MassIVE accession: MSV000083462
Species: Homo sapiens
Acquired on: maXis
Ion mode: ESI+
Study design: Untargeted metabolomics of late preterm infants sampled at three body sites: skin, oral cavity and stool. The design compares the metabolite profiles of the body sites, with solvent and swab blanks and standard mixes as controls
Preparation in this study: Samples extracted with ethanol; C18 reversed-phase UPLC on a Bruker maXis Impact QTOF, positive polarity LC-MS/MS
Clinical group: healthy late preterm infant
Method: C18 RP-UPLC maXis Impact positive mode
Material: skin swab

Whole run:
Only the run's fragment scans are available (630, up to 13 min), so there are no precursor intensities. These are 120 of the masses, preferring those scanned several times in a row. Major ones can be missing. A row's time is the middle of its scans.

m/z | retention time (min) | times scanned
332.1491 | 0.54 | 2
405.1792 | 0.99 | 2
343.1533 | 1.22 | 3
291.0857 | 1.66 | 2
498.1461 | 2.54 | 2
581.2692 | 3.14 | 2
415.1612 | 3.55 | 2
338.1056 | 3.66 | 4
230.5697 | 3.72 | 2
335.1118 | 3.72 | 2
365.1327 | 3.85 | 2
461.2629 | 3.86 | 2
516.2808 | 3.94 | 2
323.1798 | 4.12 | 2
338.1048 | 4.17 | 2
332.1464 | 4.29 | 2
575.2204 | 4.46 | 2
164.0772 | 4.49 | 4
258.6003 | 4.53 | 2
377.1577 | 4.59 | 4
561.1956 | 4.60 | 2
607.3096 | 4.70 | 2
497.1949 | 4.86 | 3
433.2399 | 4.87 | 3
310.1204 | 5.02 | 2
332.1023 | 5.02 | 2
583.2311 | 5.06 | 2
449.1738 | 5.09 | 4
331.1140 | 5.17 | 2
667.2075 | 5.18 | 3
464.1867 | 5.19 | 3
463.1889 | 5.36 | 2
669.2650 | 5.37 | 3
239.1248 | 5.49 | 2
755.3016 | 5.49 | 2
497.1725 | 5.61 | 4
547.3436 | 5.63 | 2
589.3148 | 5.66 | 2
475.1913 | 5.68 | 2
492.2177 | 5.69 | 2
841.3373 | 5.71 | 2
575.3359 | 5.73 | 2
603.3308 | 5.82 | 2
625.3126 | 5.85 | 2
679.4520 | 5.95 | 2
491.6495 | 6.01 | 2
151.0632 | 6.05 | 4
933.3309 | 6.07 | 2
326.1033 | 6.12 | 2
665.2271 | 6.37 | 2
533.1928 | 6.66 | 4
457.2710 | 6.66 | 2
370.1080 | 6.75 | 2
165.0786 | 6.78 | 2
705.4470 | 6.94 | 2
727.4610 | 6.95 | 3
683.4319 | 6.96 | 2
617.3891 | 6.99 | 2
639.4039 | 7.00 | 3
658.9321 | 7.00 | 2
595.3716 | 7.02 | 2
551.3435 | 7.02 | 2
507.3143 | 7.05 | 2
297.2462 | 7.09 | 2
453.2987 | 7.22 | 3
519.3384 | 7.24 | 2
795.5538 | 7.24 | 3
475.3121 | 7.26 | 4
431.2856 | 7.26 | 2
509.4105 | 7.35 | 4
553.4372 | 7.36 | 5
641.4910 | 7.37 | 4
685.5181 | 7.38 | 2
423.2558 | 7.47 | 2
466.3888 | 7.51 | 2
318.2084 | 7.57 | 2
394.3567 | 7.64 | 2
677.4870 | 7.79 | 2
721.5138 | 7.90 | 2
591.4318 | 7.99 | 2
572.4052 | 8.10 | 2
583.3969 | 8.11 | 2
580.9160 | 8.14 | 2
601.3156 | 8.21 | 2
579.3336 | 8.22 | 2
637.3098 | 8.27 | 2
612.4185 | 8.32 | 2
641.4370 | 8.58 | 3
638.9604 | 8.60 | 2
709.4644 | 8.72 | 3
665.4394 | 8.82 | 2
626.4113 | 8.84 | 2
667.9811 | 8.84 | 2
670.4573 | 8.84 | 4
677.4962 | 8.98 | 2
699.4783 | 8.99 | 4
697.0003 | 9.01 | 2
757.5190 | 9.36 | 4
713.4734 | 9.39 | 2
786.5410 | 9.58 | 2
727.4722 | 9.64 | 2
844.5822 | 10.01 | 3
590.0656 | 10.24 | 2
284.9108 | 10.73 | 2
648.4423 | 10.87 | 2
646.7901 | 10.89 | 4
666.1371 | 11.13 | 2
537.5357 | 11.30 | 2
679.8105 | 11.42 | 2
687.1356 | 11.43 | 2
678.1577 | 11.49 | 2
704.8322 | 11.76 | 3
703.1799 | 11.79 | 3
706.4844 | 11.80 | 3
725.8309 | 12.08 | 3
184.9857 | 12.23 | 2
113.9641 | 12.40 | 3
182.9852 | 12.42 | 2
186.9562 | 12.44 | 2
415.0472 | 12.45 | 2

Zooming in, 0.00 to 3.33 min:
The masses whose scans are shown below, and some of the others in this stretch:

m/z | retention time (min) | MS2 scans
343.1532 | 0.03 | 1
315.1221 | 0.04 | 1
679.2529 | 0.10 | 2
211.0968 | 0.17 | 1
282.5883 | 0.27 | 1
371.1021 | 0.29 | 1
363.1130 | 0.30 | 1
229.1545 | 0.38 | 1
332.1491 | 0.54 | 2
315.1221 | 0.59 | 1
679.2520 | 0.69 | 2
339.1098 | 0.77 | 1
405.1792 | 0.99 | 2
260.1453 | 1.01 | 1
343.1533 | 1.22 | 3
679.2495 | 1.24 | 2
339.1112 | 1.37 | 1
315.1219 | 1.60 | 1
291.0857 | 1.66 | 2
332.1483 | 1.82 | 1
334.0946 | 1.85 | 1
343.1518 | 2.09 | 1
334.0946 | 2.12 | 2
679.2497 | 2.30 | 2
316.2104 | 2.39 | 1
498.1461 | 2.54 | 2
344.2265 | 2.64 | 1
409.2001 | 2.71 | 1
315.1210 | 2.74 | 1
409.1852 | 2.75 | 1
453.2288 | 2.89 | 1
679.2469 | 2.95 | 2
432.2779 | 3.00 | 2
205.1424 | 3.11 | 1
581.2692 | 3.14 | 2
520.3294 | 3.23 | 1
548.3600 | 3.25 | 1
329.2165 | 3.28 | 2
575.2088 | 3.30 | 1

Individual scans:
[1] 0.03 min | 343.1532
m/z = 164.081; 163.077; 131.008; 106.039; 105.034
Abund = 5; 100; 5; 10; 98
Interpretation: Tentatively Di(propylene glycol) dibenzoate, CC(COCC(C)OC(=O)c1ccccc1)OC(=O)c1ccccc1 (C20H22O5, [M+H]+). (p = 0.61). Class: Benzene and substituted derivatives.
Possible structures for C20H22O5 [M+H]+ (probability): 0.61 Di(propylene glycol) dibenzoate, CC(COCC(C)OC(=O)c1ccccc1)OC(=O)c1ccccc1 | 0.11 2-(2-benzoyloxypropoxy)propyl benzoate, CC(COC(=O)c1ccccc1)OCC(C)OC(=O)c1ccccc1 | 0.10 3-(3-benzoyloxypropoxy)propyl benzoate, O=C(OCCCOCCCOC(=O)c1ccccc1)c1ccccc1 | 0.09 2-(1-benzoyloxypropan-2-yloxy)propyl benzoate, CC(COC(=O)c1ccccc1)OC(C)COC(=O)c1ccccc1 | 0.09 other
Peak formulas, by exact mass: 163.077 C10H11O2+ loss of C10H12O3 | 105.034 C7H5O+

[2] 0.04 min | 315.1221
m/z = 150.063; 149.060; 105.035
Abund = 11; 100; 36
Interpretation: Likely Diethylene glycol dibenzoate, O=C(OCCOCCOC(=O)c1ccccc1)c1ccccc1 (C18H18O5, [M+H]+). A better scan would help confirm this. (p = 0.83).
Possible structures for C18H18O5 [M+H]+ (probability): 0.83 Diethylene glycol dibenzoate, O=C(OCCOCCOC(=O)c1ccccc1)c1ccccc1 | 0.17 other
Peak formulas, by exact mass: 149.060 C9H9O2+ (piece *CCOC(=O)c1ccccc1) | 105.035 C7H5O+ benzoyl

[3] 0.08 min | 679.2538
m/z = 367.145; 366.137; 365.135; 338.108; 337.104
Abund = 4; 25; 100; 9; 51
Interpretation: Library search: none. Tentative formulas, best first: C40H39O10+ 0.17.

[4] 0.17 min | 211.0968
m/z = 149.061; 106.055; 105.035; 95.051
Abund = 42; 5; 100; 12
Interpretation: Tentatively 2-(2-Hydroxyethoxy)ethyl benzoate, O=C(OCCOCCO)c1ccccc1 (C11H14O4, [M+H]+). (p = 0.55). Class: Benzene and substituted derivatives.
Possible structures for C11H14O4 [M+H]+ (probability): 0.55 2-(2-Hydroxyethoxy)ethyl benzoate, O=C(OCCOCCO)c1ccccc1 | 0.45 other
Peak formulas, by exact mass: 149.061 C9H9O2+ loss of C2H6O2 | 105.035 C7H5O+ loss of C4H10O3 | 95.051 C6H7O+ loss of C5H8O3

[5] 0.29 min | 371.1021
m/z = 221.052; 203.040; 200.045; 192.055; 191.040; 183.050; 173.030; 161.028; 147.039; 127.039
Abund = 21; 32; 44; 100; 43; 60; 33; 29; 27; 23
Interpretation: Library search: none. No confident formula. Neutral losses: C6H12O6 to 191.040.

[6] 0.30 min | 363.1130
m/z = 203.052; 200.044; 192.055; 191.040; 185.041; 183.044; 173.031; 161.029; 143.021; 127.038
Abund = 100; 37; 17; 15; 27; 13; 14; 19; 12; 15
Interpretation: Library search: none. Tentative formulas, best first: C16H19N4O4S+ 0.32.

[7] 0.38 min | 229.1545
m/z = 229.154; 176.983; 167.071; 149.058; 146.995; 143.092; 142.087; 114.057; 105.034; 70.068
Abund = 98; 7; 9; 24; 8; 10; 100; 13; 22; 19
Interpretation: Ion formula C11H21N2O3+; adduct and structure open. A better scan would help confirm this. (p = 0.97).
Peak formulas, by exact mass: 229.154 C11H21N2O3+ (precursor) | 142.087 C7H12NO2+ loss of C4H9NO | 114.057 C5H8NO2+ loss of C6H13NO | 105.034 C7H5O+

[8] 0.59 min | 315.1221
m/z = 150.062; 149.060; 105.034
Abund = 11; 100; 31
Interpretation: Likely Diethylene glycol dibenzoate, O=C(OCCOCCOC(=O)c1ccccc1)c1ccccc1 (C18H18O5, [M+H]+). A better scan would help confirm this. (p = 0.83).
Possible structures for C18H18O5 [M+H]+ (probability): 0.83 Diethylene glycol dibenzoate, O=C(OCCOCCOC(=O)c1ccccc1)c1ccccc1 | 0.17 other
Peak formulas, by exact mass: 149.060 C9H9O2+ (piece *CCOC(=O)c1ccccc1) | 105.034 C7H5O+ benzoyl

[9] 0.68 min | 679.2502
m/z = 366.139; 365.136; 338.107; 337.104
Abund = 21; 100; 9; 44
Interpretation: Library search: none. Tentative formulas, best first: C29H43O18+ 0.10.

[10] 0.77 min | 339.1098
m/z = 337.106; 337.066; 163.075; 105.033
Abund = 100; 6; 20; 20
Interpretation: Tentatively Diethylene glycol dibenzoate, O=C(OCCOCCOC(=O)c1ccccc1)c1ccccc1 (C18H18O5, [M+Na]+). What was isolated is the M+2 isotope of that ion. (p = 0.60)

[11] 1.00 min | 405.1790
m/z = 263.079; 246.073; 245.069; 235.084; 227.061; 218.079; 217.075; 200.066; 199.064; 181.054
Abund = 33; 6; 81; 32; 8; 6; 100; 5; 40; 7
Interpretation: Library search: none. Tentative formulas, best first: C19H25N4O6+ 0.16.

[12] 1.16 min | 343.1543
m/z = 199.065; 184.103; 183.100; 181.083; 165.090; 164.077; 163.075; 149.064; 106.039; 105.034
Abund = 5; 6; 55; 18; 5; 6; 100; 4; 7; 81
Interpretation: Tentatively Di(propylene glycol) dibenzoate, CC(COCC(C)OC(=O)c1ccccc1)OC(=O)c1ccccc1 or a related isomer (C20H22O5, [M+H]+). (p = 0.62).
Possible structures for C20H22O5 [M+H]+ (probability): 0.31 Di(propylene glycol) dibenzoate, CC(COCC(C)OC(=O)c1ccccc1)OC(=O)c1ccccc1 | 0.20 2-(2-benzoyloxypropoxy)propyl benzoate, CC(COC(=O)c1ccccc1)OCC(C)OC(=O)c1ccccc1 | 0.10 3-(3-benzoyloxypropoxy)propyl benzoate, O=C(OCCCOCCCOC(=O)c1ccccc1)c1ccccc1 | 0.04 3-(2-benzoyloxypropoxy)propyl benzoate, CC(COCCCOC(=O)c1ccccc1)OC(=O)c1ccccc1 | 0.35 other
Peak formulas, by exact mass: 183.100 C10H15O3+ loss of C10H8O2 | 165.090 C10H13O2+ loss of C10H10O3 | 163.075 C10H11O2+ loss of C10H12O3 | 105.034 C7H5O+

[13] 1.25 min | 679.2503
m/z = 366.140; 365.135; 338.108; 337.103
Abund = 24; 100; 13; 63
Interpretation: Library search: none. Tentative formulas, best first: C29H43O18+ 0.08.

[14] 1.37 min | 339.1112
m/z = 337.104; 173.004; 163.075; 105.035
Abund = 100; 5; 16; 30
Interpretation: Tentatively Diethylene glycol dibenzoate, O=C(OCCOCCOC(=O)c1ccccc1)c1ccccc1 (C18H18O5, [M+Na]+). What was isolated is the M+2 isotope of that ion. (p = 0.69)

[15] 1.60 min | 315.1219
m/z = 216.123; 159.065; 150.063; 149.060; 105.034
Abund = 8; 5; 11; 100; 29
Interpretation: Likely Diethylene glycol dibenzoate, O=C(OCCOCCOC(=O)c1ccccc1)c1ccccc1 (C18H18O5, [M+H]+). A better scan would help confirm this. (p = 0.83).
Possible structures for C18H18O5 [M+H]+ (probability): 0.83 Diethylene glycol dibenzoate, O=C(OCCOCCOC(=O)c1ccccc1)c1ccccc1 | 0.17 other
Peak formulas, by exact mass: 159.065 C7H11O4+ loss of C11H8O | 149.060 C9H9O2+ (piece *CCOC(=O)c1ccccc1) | 105.034 C7H5O+ benzoyl

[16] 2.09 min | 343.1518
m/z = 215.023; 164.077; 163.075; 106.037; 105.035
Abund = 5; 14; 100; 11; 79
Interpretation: Tentatively Di(propylene glycol) dibenzoate, CC(COCC(C)OC(=O)c1ccccc1)OC(=O)c1ccccc1 (C20H22O5, [M+H]+). (p = 0.61).
Possible structures for C20H22O5 [M+H]+ (probability): 0.61 Di(propylene glycol) dibenzoate, CC(COCC(C)OC(=O)c1ccccc1)OC(=O)c1ccccc1 | 0.11 2-(2-benzoyloxypropoxy)propyl benzoate, CC(COC(=O)c1ccccc1)OCC(C)OC(=O)c1ccccc1 | 0.10 3-(3-benzoyloxypropoxy)propyl benzoate, O=C(OCCCOCCCOC(=O)c1ccccc1)c1ccccc1 | 0.09 2-(1-benzoyloxypropan-2-yloxy)propyl benzoate, CC(COC(=O)c1ccccc1)OC(C)COC(=O)c1ccccc1 | 0.09 other
Peak formulas, by exact mass: 163.075 C10H11O2+ loss of C10H12O3 | 105.035 C7H5O+

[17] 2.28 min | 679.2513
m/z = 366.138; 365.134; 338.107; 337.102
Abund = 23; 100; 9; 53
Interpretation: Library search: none. Tentative formulas, best first: C40H39O10+ 0.15.

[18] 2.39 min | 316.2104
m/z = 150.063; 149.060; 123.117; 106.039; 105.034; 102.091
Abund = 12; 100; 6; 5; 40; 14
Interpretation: Ion C16H30NO5+, likely [M+H]+ of C16H29NO5; structure open. A better scan would help confirm this. (p = 0.80).
Possible structures for C16H29NO5 [M+H]+ (probability): 0.09 COC(=O)CCC(=O)OCCN1C(C)(C)CC(O)CC1(C)C | 0.03 CC1(C)CC(OC(=O)CCCC(=O)O)CC(C)(C)N1CCO (in silico) | 0.88 other
Peak formulas, by exact mass: 149.060 C9H9O2+ | 123.117 C9H15+ loss of C7H15NO5 | 105.034 C7H5O+ | 102.091 C5H12NO+

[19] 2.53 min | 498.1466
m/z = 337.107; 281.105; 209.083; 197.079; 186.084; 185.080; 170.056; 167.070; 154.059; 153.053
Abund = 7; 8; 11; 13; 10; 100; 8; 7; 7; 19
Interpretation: Tentative composition C19H29N3NaO9S+. This ion alone may not settle the call. (p = 0.84).
Peak formulas, by exact mass: 167.070 C9H11O3+

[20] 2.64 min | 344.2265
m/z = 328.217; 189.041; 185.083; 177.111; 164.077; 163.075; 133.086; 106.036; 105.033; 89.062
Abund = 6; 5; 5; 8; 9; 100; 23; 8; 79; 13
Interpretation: Likely heptaethylene glycol, OCCOCCOCCOCCOCCOCCOCCO (C14H30O8, [M+NH4]+). (p = 0.87).
Possible structures for C14H30O8 [M+NH4]+ (probability): 0.87 heptaethylene glycol, OCCOCCOCCOCCOCCOCCOCCO | 0.13 other
Peak formulas, by exact mass: 185.083 C9H13O4+ | 177.111 C8H17O4+ (piece *CCOCCOCCOCCO) | 163.075 C10H11O2+ | 133.086 C6H13O3+ (piece *CCOCCOCCO) | 105.033 C7H5O+ | 89.062 C4H9O2+ (piece *CCOCCO)

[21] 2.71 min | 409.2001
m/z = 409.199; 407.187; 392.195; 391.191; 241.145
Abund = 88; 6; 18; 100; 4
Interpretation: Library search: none. Tentative formulas, best first: C25H29O5+ 0.70; C20H29N2O7+ 0.09. Under C25H29O5+: fragment formulas: 391.191 C25H27O4+, 241.145 C13H21O4+. Neutral losses: H2O to 391.191.

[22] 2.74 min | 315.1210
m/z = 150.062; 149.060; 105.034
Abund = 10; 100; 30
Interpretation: Likely Diethylene glycol dibenzoate, O=C(OCCOCCOC(=O)c1ccccc1)c1ccccc1 (C18H18O5, [M+H]+). A better scan would help confirm this. (p = 0.78).
Possible structures for C18H18O5 [M+H]+ (probability): 0.78 Diethylene glycol dibenzoate, O=C(OCCOCCOC(=O)c1ccccc1)c1ccccc1 | 0.22 other
Peak formulas, by exact mass: 149.060 C9H9O2+ (piece *CCOC(=O)c1ccccc1) | 105.034 C7H5O+ benzoyl

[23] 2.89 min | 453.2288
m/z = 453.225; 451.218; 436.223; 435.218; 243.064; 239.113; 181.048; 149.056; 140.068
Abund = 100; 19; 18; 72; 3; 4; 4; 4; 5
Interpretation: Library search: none. No confident formula. Neutral losses: H2O to 435.218.

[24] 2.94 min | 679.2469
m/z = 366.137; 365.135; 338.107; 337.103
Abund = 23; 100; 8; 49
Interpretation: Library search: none. Tentative formulas, best first: C29H43O18+ 0.38.

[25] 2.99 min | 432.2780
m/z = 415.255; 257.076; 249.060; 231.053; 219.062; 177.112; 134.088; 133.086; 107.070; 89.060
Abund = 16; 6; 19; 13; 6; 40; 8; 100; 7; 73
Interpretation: Likely Nonaethylene glycol, OCCOCCOCCOCCOCCOCCOCCOCCOCCO (C18H38O10, [M+NH4]+). (p = 0.83). Class: Organooxygen compounds.
Possible structures for C18H38O10 [M+NH4]+ (probability): 0.83 Nonaethylene glycol, OCCOCCOCCOCCOCCOCCOCCOCCOCCO | 0.17 other
Peak formulas, by exact mass: 415.255 C18H39O10+ loss of NH3 | 177.112 C8H17O4+ (piece *CCOCCOCCOCCO) | 133.086 C6H13O3+ (piece *CCOCCOCCO) | 107.070 C4H11O3+ (piece *OCCOCCO) | 89.060 C4H9O2+ (piece *CCOCCO)

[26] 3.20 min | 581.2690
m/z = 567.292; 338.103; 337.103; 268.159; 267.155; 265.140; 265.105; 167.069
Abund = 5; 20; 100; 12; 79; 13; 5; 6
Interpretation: Tentative composition C31H42NaO9+. A better scan would help confirm this. (p = 0.73).
Peak formulas, by exact mass: 337.103 C18H18NaO5+ | 267.155 C13H24NaO4+ | 265.140 C13H22NaO4+

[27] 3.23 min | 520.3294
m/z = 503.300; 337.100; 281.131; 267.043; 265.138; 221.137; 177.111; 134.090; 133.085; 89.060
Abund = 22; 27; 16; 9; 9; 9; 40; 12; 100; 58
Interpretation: Likely undecaethylene glycol, OCCOCCOCCOCCOCCOCCOCCOCCOCCOCCOCCO (C22H46O12, [M+NH4]+). A better scan would help confirm this. (p = 0.73).
Possible structures for C22H46O12 [M+NH4]+ (probability): 0.73 undecaethylene glycol, OCCOCCOCCOCCOCCOCCOCCOCCOCCOCCOCCO | 0.27 other
Peak formulas, by exact mass: 221.137 C10H21O5+ (piece *CCOCCOCCOCCOCCO) | 177.111 C8H17O4+ (piece *CCOCCOCCOCCO) | 133.085 C6H13O3+ (piece *CCOCCOCCO) | 89.060 C4H9O2+ (piece *CCOCCO)

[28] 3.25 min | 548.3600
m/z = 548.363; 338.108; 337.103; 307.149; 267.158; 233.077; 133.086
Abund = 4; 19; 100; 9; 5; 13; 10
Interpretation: Tentative composition C24H54NO12+. A better scan would help confirm this. Some main peaks are unassigned, so the spectrum may be mixed.

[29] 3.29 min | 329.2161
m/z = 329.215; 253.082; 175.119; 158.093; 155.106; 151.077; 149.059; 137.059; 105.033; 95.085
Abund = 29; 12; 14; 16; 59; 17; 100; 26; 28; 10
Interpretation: Ion C15H29N4O4+, likely [M+H]+ of C15H28N4O4; structure open. A better scan would help confirm this. (p = 0.92).
Possible structures for C15H28N4O4 [M+H]+ (probability): 0.10 CCCCCC(=O)CCC(=O)NC(CCCNC(=N)N)C(=O)O (in silico) | 0.03 CC(C)CCC(=O)CCC(=O)NC(CCCNC(=N)N)C(=O)O (in silico) | 0.87 other
Peak formulas, by exact mass: 329.215 C15H29N4O4+ (precursor) | 175.119 C6H15N4O2+ loss of C9H14O2 | 158.093 C6H12N3O2+ loss of C9H17NO2 | 155.106 C9H15O2+ loss of C6H14N4O2 | 151.077 C9H11O2+ loss of C6H18N4O2 | 149.059 C9H9O2+ | 105.033 C7H5O+ | 95.085 C7H11+

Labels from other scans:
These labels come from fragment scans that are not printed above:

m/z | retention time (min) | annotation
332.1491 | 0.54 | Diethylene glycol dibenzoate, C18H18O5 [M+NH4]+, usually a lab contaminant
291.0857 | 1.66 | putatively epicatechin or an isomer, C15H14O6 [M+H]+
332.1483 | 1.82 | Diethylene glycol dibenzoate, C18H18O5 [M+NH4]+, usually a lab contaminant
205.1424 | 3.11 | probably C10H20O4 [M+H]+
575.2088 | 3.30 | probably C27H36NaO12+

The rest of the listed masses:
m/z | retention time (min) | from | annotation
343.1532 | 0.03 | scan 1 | tentatively Di(propylene glycol) dibenzoate, C20H22O5 [M+H]+, usually a lab contaminant
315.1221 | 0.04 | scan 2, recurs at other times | likely Diethylene glycol dibenzoate, C18H18O5 [M+H]+, usually a lab contaminant (perhaps background, or a peak's tail)
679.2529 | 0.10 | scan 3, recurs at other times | not assigned (perhaps background, or a peak's tail)
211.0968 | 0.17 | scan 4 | tentatively 2-(2-Hydroxyethoxy)ethyl benzoate, C11H14O4 [M+H]+, usually a lab contaminant
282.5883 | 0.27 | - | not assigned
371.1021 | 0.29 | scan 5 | not assigned
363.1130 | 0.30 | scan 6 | not assigned
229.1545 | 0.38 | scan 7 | probably C11H21N2O3+
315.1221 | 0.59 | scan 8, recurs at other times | likely Diethylene glycol dibenzoate, C18H18O5 [M+H]+, usually a lab contaminant (perhaps background, or a peak's tail)
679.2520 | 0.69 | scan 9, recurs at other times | not assigned (perhaps background, or a peak's tail)
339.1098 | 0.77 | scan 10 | perhaps an isotope peak of C18H18NaO5+
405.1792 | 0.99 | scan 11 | not assigned
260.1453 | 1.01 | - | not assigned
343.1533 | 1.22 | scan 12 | tentatively Di(propylene glycol) dibenzoate or an isomer, C20H22O5 [M+H]+, usually a lab contaminant
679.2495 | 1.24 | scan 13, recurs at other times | not assigned (perhaps background, or a peak's tail)
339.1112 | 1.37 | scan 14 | perhaps an isotope peak of C18H18NaO5+
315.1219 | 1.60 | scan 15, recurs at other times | likely Diethylene glycol dibenzoate, C18H18O5 [M+H]+, usually a lab contaminant (perhaps background, or a peak's tail)
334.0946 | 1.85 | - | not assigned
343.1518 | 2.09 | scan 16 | tentatively Di(propylene glycol) dibenzoate, C20H22O5 [M+H]+, usually a lab contaminant
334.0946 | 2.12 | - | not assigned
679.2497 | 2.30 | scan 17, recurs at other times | not assigned (perhaps background, or a peak's tail)
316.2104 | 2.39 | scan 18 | probably C16H29NO5 [M+H]+
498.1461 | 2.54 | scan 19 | tentatively C19H29N3NaO9S+
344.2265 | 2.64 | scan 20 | likely heptaethylene glycol, C14H30O8 [M+NH4]+, usually a lab contaminant
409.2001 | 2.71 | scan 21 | not assigned
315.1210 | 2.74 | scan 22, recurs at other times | likely Diethylene glycol dibenzoate, C18H18O5 [M+H]+, usually a lab contaminant (perhaps background, or a peak's tail)
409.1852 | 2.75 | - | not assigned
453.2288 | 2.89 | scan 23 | not assigned
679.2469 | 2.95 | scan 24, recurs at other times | not assigned (perhaps background, or a peak's tail)
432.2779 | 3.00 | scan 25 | likely Nonaethylene glycol, C18H38O10 [M+NH4]+, usually a lab contaminant
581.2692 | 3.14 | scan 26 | tentatively C31H42NaO9+
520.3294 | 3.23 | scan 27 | likely undecaethylene glycol, C22H46O12 [M+NH4]+, usually a lab contaminant
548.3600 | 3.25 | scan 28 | tentatively C24H54NO12+ (the spectrum may be mixed)
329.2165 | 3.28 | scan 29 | probably C15H28N4O4 [M+H]+